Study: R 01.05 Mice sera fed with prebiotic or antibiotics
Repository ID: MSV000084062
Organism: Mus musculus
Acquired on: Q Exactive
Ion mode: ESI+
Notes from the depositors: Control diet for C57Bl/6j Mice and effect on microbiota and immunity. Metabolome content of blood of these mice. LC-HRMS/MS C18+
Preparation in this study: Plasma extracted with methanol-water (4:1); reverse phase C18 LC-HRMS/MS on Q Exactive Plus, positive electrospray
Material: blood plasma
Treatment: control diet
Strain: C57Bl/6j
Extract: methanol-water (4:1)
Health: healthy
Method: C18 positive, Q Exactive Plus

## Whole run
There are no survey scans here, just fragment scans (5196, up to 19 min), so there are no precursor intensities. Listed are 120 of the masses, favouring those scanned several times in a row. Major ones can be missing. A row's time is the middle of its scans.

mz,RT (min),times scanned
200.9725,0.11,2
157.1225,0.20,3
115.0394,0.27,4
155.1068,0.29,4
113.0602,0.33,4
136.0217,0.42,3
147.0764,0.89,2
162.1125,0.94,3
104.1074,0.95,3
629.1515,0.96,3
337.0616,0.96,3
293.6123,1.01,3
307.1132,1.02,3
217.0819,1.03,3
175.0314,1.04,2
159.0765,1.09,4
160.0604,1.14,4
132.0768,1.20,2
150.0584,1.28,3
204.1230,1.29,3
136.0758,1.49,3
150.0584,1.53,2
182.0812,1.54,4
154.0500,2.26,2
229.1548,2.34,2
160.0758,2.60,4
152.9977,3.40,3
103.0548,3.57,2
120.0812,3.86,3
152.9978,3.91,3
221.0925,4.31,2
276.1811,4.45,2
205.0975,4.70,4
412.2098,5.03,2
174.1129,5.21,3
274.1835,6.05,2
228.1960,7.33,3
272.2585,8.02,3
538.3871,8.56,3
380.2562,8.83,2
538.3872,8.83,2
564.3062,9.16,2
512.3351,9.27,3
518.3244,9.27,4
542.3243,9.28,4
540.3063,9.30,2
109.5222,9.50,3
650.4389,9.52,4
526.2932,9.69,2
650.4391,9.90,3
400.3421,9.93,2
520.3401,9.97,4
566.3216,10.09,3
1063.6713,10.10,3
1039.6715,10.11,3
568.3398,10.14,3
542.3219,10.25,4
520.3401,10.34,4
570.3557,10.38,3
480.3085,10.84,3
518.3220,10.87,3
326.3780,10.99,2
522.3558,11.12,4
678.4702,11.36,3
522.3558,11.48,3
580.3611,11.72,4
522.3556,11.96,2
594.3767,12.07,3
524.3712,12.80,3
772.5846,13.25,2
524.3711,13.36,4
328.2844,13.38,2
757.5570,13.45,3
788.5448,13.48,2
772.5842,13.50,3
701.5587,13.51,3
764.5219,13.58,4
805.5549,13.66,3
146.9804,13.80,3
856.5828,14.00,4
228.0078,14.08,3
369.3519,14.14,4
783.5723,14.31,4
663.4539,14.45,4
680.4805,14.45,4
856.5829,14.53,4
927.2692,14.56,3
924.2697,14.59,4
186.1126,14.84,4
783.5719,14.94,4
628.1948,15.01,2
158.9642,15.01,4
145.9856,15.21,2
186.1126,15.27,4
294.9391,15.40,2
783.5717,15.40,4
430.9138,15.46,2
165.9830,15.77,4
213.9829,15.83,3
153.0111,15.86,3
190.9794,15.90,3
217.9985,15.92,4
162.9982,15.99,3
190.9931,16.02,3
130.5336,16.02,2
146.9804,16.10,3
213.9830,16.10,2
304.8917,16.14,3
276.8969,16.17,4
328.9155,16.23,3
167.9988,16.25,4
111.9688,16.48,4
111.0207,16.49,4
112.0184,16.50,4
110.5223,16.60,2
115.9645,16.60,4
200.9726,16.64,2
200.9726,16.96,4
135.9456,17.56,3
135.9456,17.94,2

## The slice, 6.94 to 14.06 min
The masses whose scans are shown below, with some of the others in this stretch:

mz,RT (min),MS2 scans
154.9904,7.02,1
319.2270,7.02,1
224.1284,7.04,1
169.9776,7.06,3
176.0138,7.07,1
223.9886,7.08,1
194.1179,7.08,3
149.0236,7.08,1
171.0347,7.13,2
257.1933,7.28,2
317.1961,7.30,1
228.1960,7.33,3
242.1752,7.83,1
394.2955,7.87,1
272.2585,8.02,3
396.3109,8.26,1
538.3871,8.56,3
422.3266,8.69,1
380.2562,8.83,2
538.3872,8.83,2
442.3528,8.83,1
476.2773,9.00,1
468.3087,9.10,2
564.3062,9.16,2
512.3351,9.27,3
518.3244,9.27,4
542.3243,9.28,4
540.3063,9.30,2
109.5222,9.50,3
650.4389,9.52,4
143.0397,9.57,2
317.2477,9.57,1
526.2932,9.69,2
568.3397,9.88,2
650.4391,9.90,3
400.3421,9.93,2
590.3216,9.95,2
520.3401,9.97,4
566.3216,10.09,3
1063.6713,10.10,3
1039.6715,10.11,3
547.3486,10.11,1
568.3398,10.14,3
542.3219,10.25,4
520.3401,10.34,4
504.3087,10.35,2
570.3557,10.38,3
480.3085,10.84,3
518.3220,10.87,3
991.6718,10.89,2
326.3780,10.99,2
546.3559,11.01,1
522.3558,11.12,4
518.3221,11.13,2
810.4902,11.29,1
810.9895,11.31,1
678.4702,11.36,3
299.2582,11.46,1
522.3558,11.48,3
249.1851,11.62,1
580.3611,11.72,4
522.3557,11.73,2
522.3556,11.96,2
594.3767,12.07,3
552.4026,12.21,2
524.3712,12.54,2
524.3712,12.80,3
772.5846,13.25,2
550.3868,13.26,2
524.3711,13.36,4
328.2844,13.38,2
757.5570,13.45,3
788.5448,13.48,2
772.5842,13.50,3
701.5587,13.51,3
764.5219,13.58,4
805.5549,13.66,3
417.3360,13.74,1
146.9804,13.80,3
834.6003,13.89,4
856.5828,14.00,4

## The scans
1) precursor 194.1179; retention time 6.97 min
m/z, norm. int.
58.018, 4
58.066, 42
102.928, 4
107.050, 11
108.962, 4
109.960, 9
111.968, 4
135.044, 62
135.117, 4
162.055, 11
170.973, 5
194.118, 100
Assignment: [M]+ of C11H16NO2; best candidate, uncertain: (4-carboxyphenyl)methyl-trimethylazanium, C[N+](C)(C)Cc1ccc(C(=O)O)cc1. (p = 0.55).
Structure candidates for C11H16NO2 [M]+, most likely first:
  (4-carboxyphenyl)methyl-trimethylazanium, C[N+](C)(C)Cc1ccc(C(=O)O)cc1 55%
  (3-carboxyphenyl)methyl-trimethylazanium, C[N+](C)(C)Cc1cccc(C(=O)O)c1 6%
  not listed 39%
Peak assignments:
  m/z 58.066 C3H8N+
  m/z 107.050 C7H7O+
  m/z 135.044 C8H7O2+
  m/z 135.117 C10H15+
  m/z 194.118 C11H16NO2+ (precursor)

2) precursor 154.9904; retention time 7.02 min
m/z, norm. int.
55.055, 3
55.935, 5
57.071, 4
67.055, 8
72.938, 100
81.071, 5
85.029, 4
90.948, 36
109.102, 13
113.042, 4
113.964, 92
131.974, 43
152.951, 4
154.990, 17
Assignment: Likely inorganic or metal-containing ion. (p = 0.80)

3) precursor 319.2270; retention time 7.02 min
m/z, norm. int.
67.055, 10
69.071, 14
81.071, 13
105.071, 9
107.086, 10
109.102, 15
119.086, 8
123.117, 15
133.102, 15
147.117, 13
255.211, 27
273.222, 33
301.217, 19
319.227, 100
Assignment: The ion is C20H31O3+. (p = 1.00). Class: Prenol lipids.
Peak assignments:
  m/z 67.055 C5H7+
  m/z 69.071 C5H9+
  m/z 81.071 C6H9+
  m/z 105.071 C8H9+
  m/z 107.086 C8H11+
  m/z 109.102 C8H13+
  m/z 119.086 C9H11+
  m/z 123.117 C9H15+
  m/z 133.102 C10H13+
  m/z 147.117 C11H15+
  m/z 255.211 C19H27+
  m/z 273.222 C19H29O+
  m/z 301.217 C20H29O2+
  m/z 319.227 C20H31O3+ (precursor)

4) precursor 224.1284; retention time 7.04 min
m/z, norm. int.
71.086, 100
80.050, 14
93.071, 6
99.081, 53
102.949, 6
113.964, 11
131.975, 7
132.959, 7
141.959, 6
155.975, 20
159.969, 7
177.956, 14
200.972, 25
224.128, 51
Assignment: Ion formula probably C12H18NO3+. (p = 0.88).
Peak assignments:
  m/z 71.086 C5H11+
  m/z 80.050 C5H6N+
  m/z 93.071 C7H9+
  m/z 99.081 C6H11O+
  m/z 224.128 C12H18NO3+ (precursor)

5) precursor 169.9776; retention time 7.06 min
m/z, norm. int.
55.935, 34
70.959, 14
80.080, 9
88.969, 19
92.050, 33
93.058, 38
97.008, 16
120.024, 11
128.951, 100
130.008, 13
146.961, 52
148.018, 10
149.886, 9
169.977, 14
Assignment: Likely inorganic or metal-containing ion. (p = 0.80)

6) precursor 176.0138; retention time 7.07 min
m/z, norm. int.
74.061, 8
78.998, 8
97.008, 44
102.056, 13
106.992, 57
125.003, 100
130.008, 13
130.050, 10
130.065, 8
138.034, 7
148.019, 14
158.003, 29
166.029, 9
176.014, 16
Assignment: Neutral losses: H2O to 158.003, CO to 148.019, CH2O2 to 130.008.

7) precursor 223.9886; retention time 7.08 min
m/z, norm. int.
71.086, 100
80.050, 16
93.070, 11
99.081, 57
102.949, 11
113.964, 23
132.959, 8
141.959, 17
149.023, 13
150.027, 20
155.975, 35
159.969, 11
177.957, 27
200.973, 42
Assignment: Likely inorganic or metal-containing ion. (p = 0.80)

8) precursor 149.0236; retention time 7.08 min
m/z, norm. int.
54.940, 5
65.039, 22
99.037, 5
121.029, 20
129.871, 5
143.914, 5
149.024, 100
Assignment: The ion is C8H5O3+. (p = 1.00).
Peak assignments:
  m/z 65.039 C5H5+
  m/z 121.029 C7H5O2+
  m/z 149.024 C8H5O3+ (precursor)

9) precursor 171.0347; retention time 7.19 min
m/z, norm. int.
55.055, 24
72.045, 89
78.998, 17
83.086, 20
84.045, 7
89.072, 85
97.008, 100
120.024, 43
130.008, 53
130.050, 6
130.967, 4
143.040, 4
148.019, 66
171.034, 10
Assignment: Fragments with one fitting formula: 84.045 C4H6NO+.

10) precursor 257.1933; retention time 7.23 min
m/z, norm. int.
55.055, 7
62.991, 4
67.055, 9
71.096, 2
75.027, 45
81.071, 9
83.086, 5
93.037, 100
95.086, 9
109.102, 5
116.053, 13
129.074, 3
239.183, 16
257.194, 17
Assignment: Likely aluminium adduct ion: AlC13H28NO2+. (p = 0.63)

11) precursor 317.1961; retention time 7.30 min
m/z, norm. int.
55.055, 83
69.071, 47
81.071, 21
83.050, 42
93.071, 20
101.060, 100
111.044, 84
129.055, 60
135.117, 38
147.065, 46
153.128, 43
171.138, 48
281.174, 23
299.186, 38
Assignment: Likely formula C16H28O6 ([M+H]+, ion C16H29O6+). (p = 0.96).
Peak assignments:
  m/z 55.055 C4H7+
  m/z 69.071 C5H9+
  m/z 81.071 C6H9+
  m/z 83.050 C5H7O+
  m/z 93.071 C7H9+
  m/z 101.060 C5H9O2+
  m/z 111.044 C6H7O2+
  m/z 129.055 C6H9O3+
  m/z 135.117 C10H15+
  m/z 147.065 C6H11O4+
  m/z 153.128 C10H17O+
  m/z 171.138 C10H19O2+
  m/z 299.186 C16H27O5+

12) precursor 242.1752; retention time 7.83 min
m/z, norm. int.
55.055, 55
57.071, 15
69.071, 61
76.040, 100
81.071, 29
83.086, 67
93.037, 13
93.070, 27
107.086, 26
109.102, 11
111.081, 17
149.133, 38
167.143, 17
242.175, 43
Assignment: The ion is C13H24NO3+. (p = 1.00). Class: Carboxylic acids and derivatives.
Peak assignments:
  m/z 55.055 C4H7+
  m/z 57.071 C4H9+
  m/z 69.071 C5H9+
  m/z 76.040 C2H6NO2+
  m/z 81.071 C6H9+
  m/z 83.086 C6H11+
  m/z 93.070 C7H9+
  m/z 107.086 C8H11+
  m/z 109.102 C8H13+
  m/z 111.081 C7H11O+
  m/z 149.133 C11H17+
  m/z 167.143 C11H19O+
  m/z 242.175 C13H24NO3+ (precursor)

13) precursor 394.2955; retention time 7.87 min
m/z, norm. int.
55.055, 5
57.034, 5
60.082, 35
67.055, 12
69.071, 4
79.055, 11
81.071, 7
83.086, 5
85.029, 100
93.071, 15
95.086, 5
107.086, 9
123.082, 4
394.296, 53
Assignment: The ion is C23H40NO4+. (p = 1.00). Class: Fatty Acyls.
Peak assignments:
  m/z 55.055 C4H7+
  m/z 57.034 C3H5O+
  m/z 60.082 C3H10N+
  m/z 67.055 C5H7+
  m/z 69.071 C5H9+
  m/z 79.055 C6H7+
  m/z 81.071 C6H9+
  m/z 83.086 C6H11+
  m/z 85.029 C4H5O2+
  m/z 93.071 C7H9+
  m/z 95.086 C7H11+
  m/z 107.086 C8H11+
  m/z 394.296 C23H40NO4+ (precursor)

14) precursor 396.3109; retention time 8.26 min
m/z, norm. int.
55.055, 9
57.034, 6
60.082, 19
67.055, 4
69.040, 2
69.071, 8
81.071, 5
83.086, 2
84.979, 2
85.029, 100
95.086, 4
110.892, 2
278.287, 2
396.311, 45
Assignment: The ion is C23H42NO4+. (p = 1.00). Class: Fatty Acyls.
Peak assignments:
  m/z 55.055 C4H7+
  m/z 57.034 C3H5O+
  m/z 60.082 C3H10N+
  m/z 67.055 C5H7+
  m/z 69.071 C5H9+
  m/z 81.071 C6H9+
  m/z 85.029 C4H5O2+
  m/z 95.086 C7H11+
  m/z 396.311 C23H42NO4+ (precursor)

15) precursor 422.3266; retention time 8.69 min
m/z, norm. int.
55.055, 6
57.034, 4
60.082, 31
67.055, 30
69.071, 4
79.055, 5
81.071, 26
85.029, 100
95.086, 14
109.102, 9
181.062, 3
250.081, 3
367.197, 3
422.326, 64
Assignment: The ion is C25H44NO4+. (p = 1.00). Class: Fatty Acyls.
Peak assignments:
  m/z 55.055 C4H7+
  m/z 60.082 C3H10N+
  m/z 67.055 C5H7+
  m/z 79.055 C6H7+
  m/z 81.071 C6H9+
  m/z 85.029 C4H5O2+
  m/z 95.086 C7H11+
  m/z 109.102 C8H13+
  m/z 422.326 C25H44NO4+ (precursor)

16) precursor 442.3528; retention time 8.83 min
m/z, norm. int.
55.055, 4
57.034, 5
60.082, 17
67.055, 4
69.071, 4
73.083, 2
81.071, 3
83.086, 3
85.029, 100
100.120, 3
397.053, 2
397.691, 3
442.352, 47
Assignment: Lipid: CAR 18:1;O (C25H47NO5, [M+H]+).
Peak assignments:
  m/z 55.055 C4H7+
  m/z 57.034 C3H5O+
  m/z 60.082 C3H10N+
  m/z 67.055 C5H7+
  m/z 69.071 C5H9+
  m/z 85.029 C4H5O2+
  m/z 442.352 C25H48NO5+ (precursor)

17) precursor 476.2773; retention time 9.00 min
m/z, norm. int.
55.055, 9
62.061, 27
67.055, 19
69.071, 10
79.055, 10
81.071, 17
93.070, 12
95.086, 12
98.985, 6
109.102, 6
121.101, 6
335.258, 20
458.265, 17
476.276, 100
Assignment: Level 3: LPE 18:3 | C23H42NO7P | [M+H]+.
Peak assignments:
  m/z 55.055 C4H7+
  m/z 62.061 C2H8NO+
  m/z 67.055 C5H7+
  m/z 69.071 C5H9+
  m/z 79.055 C6H7+
  m/z 81.071 C6H9+
  m/z 93.070 C7H9+
  m/z 95.086 C7H11+
  m/z 98.985 H4O4P+
  m/z 109.102 C8H13+
  m/z 121.101 C9H13+
  m/z 476.276 C23H43NO7P+ (precursor)

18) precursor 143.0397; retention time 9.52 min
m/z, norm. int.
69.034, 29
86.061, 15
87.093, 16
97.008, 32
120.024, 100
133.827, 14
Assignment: Fragments with one fitting formula: 69.034 C4H5O+.

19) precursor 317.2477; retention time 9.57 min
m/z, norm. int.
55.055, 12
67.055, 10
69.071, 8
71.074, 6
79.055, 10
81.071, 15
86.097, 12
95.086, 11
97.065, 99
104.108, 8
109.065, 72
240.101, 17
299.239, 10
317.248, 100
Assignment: Formula C21H32O2 ([M+H]+), rings plus double bonds: 6. No structure assigned.
Peak assignments:
  m/z 55.055 C4H7+
  m/z 67.055 C5H7+
  m/z 69.071 C5H9+
  m/z 79.055 C6H7+
  m/z 81.071 C6H9+
  m/z 95.086 C7H11+
  m/z 97.065 C6H9O+
  m/z 109.065 C7H9O+
  m/z 299.239 C21H31O+
  m/z 317.248 C21H33O2+ (precursor)

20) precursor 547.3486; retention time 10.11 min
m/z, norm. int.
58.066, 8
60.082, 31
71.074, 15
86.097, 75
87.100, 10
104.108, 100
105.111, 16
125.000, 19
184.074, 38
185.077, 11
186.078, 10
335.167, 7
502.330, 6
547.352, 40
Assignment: C27H52N2O7P+ fits the precursor's mass; [M+H]+ of C27H51N2O7P. Structure not assigned.
Peak assignments:
  m/z 58.066 C3H8N+
  m/z 60.082 C3H10N+
  m/z 86.097 C5H12N+
  m/z 104.108 C5H14NO+
  m/z 125.000 C2H6O4P+
  m/z 184.074 C5H15NO4P+
  m/z 502.330 C26H49NO6P+
  m/z 547.352 C27H52N2O7P+ (precursor)

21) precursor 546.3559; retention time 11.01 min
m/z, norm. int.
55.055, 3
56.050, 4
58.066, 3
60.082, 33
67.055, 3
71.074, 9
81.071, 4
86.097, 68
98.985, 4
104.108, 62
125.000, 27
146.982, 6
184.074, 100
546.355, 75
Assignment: A weak lead: LPC 20:3, C28H52NO7P, [M+H]+. (p = 0.63).
Peak assignments:
  m/z 56.050 C3H6N+
  m/z 60.082 C3H10N+
  m/z 86.097 C5H12N+
  m/z 98.985 H4O4P+
  m/z 104.108 C5H14NO+
  m/z 125.000 C2H6O4P+
  m/z 184.074 C5H15NO4P+
  m/z 546.355 C28H53NO7P+ (precursor)

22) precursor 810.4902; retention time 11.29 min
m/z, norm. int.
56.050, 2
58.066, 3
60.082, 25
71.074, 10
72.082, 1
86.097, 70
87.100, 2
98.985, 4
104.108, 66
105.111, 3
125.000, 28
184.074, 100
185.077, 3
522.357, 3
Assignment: Fragments with one fitting formula: 104.108 C5H14NO+, 86.097 C5H12N+, 60.082 C3H10N+. Often a marker: 104.108 (choline); isomers are possible.

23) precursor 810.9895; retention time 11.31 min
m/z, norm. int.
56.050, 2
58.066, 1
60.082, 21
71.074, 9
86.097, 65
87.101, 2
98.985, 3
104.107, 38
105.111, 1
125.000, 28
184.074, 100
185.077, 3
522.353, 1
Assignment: Fragments with one fitting formula: 104.107 C5H14NO+, 86.097 C5H12N+, 60.082 C3H10N+. Often a marker: 104.107 (choline); isomers are possible.

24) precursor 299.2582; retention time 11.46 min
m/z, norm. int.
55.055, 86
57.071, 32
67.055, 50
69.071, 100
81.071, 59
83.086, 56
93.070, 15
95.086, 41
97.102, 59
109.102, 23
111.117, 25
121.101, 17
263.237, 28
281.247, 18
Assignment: The ion is C18H35O3+. (p = 1.00).
Peak assignments:
  m/z 55.055 C4H7+
  m/z 57.071 C4H9+
  m/z 67.055 C5H7+
  m/z 69.071 C5H9+
  m/z 81.071 C6H9+
  m/z 83.086 C6H11+
  m/z 93.070 C7H9+
  m/z 95.086 C7H11+
  m/z 97.102 C7H13+
  m/z 109.102 C8H13+
  m/z 111.117 C8H15+
  m/z 121.101 C9H13+
  m/z 263.237 C18H31O+

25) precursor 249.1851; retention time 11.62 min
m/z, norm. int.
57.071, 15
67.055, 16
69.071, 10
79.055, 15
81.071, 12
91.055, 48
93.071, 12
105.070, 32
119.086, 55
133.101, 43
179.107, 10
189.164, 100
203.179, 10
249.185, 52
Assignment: The ion is C16H25O2+. (p = 1.00).
Peak assignments:
  m/z 57.071 C4H9+
  m/z 67.055 C5H7+
  m/z 69.071 C5H9+
  m/z 79.055 C6H7+
  m/z 81.071 C6H9+
  m/z 91.055 C7H7+
  m/z 93.071 C7H9+
  m/z 105.070 C8H9+
  m/z 119.086 C9H11+
  m/z 133.101 C10H13+
  m/z 179.107 C11H15O2+
  m/z 189.164 C14H21+
  m/z 249.185 C16H25O2+ (precursor)

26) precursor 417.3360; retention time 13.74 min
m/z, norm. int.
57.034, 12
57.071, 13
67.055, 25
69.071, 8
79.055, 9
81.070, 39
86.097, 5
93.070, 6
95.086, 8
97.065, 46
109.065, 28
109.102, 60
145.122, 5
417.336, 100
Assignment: Formula candidates: C27H45O3+ 0.87. If C27H45O3+: peaks explained: 145.122 C8H17O2+, 109.102 C8H13+, 109.065 C7H9O+, 97.065 C6H9O+, 95.086 C7H11+, 93.070 C7H9+, 81.070 C6H9+, 79.055 C6H7+, 69.071 C5H9+, 67.055 C5H7+, 57.071 C4H9+, 57.034 C3H5O+.

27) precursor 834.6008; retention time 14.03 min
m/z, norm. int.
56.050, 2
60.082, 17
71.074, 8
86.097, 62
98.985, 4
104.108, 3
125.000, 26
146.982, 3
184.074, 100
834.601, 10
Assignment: Lipid PC 40:6 (C48H84NO8P, [M+H]+); chains and positions are not fixed. (p = 0.99).
Peak assignments:
  m/z 60.082 C3H10N+
  m/z 86.097 C5H12N+
  m/z 125.000 C2H6O4P+
  m/z 184.074 C5H15NO4P+
  m/z 834.601 C48H85NO8P+ (precursor)

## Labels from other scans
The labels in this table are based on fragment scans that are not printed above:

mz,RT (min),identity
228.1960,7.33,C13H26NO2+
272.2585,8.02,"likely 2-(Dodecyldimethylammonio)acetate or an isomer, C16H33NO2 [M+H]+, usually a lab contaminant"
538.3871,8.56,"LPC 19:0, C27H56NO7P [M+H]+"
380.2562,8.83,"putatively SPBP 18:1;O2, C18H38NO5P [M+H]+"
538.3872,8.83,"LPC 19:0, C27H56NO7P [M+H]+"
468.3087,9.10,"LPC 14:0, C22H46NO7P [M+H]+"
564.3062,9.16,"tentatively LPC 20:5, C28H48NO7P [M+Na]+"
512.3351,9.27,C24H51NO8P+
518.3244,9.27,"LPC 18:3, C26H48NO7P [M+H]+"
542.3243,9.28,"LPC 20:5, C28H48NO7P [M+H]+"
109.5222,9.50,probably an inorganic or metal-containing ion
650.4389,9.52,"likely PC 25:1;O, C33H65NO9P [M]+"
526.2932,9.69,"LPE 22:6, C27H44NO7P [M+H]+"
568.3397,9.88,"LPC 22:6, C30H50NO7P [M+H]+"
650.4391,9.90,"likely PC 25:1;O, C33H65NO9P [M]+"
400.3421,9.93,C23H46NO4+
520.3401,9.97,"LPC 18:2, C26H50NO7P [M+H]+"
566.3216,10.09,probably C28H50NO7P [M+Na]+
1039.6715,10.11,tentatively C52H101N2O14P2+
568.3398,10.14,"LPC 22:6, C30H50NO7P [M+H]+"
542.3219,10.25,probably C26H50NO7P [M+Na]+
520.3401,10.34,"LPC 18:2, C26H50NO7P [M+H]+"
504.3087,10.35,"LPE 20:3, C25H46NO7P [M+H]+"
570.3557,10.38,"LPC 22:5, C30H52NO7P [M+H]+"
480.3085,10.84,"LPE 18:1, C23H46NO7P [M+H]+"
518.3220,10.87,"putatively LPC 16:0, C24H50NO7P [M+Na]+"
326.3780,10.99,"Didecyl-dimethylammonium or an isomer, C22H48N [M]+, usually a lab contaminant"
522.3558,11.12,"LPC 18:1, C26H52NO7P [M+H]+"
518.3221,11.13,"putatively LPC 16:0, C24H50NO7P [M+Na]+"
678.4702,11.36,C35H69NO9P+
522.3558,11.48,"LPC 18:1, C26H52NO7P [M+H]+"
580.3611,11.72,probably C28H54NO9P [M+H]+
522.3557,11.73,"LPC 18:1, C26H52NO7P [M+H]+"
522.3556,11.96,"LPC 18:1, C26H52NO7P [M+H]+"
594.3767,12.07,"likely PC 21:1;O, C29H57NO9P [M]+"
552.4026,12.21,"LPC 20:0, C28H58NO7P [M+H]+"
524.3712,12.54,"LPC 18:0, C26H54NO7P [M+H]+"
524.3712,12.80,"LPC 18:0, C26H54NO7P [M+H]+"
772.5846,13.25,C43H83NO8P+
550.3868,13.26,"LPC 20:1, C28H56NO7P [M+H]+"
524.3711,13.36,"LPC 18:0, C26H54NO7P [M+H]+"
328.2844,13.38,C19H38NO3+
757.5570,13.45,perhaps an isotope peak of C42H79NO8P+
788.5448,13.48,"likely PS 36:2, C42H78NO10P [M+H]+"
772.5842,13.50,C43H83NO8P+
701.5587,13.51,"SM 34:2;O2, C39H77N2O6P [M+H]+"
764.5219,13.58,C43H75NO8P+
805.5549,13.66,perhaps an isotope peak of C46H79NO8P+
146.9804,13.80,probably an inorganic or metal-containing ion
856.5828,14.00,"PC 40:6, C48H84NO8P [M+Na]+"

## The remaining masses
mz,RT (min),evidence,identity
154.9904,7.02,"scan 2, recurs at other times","probably an inorganic or metal-containing ion (perhaps background, or a peak's tail)"
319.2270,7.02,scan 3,C20H31O3+
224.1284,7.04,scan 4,tentatively C12H18NO3+
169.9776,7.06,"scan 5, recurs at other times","probably an inorganic or metal-containing ion (perhaps background, or a peak's tail)"
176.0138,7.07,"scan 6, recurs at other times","unknown (perhaps background, or a peak's tail)"
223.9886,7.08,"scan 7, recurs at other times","probably an inorganic or metal-containing ion (perhaps background, or a peak's tail)"
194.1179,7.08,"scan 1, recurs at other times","tentatively (4-carboxyphenyl)methyl-trimethylazanium, C11H16NO2 [M]+, usually a lab contaminant (perhaps background, or a peak's tail)"
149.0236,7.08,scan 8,C8H5O3+
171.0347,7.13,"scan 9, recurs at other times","unknown (perhaps background, or a peak's tail)"
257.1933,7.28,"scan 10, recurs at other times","probably an aluminium adduct ion (perhaps background, or a peak's tail)"
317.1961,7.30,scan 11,probably C16H28O6 [M+H]+
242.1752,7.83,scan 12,C13H24NO3+
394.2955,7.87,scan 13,C23H40NO4+
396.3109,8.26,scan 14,C23H42NO4+
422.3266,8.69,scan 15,C25H44NO4+
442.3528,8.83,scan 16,"CAR 18:1;O, C25H47NO5 [M+H]+"
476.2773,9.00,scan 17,"LPE 18:3, C23H42NO7P [M+H]+"
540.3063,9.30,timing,probably [M+Na]+ of the molecule that gives 518.3244 (LPC 18:3)
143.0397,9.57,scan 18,unknown
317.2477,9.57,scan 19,probably C21H32O2 [M+H]+
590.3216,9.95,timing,probably [M+Na]+ of the molecule that gives 568.3397 (LPC 22:6)
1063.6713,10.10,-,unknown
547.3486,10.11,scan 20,probably C27H51N2O7P [M+H]+
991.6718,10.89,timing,probably [2M+H]+ of the molecule that gives 518.3220 (putatively LPC 16:0)
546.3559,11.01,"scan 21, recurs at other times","tentatively LPC 20:3, C28H52NO7P [M+H]+ (perhaps background, or a peak's tail)"
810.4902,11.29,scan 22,unknown
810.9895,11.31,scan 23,unknown
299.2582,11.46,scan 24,C18H35O3+
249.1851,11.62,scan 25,C16H25O2+
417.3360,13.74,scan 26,unknown
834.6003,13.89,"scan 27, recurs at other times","PC 40:6, C48H84NO8P [M+H]+ (perhaps background, or a peak's tail)"

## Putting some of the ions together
- At 9.27 min, 2 masses probably come from one molecule, LPC 18:3 (C26H48NO7P): 518.3244 [M+H]+ and 540.3063 [M+Na]+.
- At 9.88 min, 2 masses probably come from one molecule, LPC 22:6 (C30H50NO7P): 568.3397 [M+H]+ and 590.3216 [M+Na]+.
- At 10.87 min, 2 masses probably come from one molecule, putatively LPC 16:0 (C24H50NO7P): 518.3220 [M+Na]+ and 991.6718 [2M+H]+.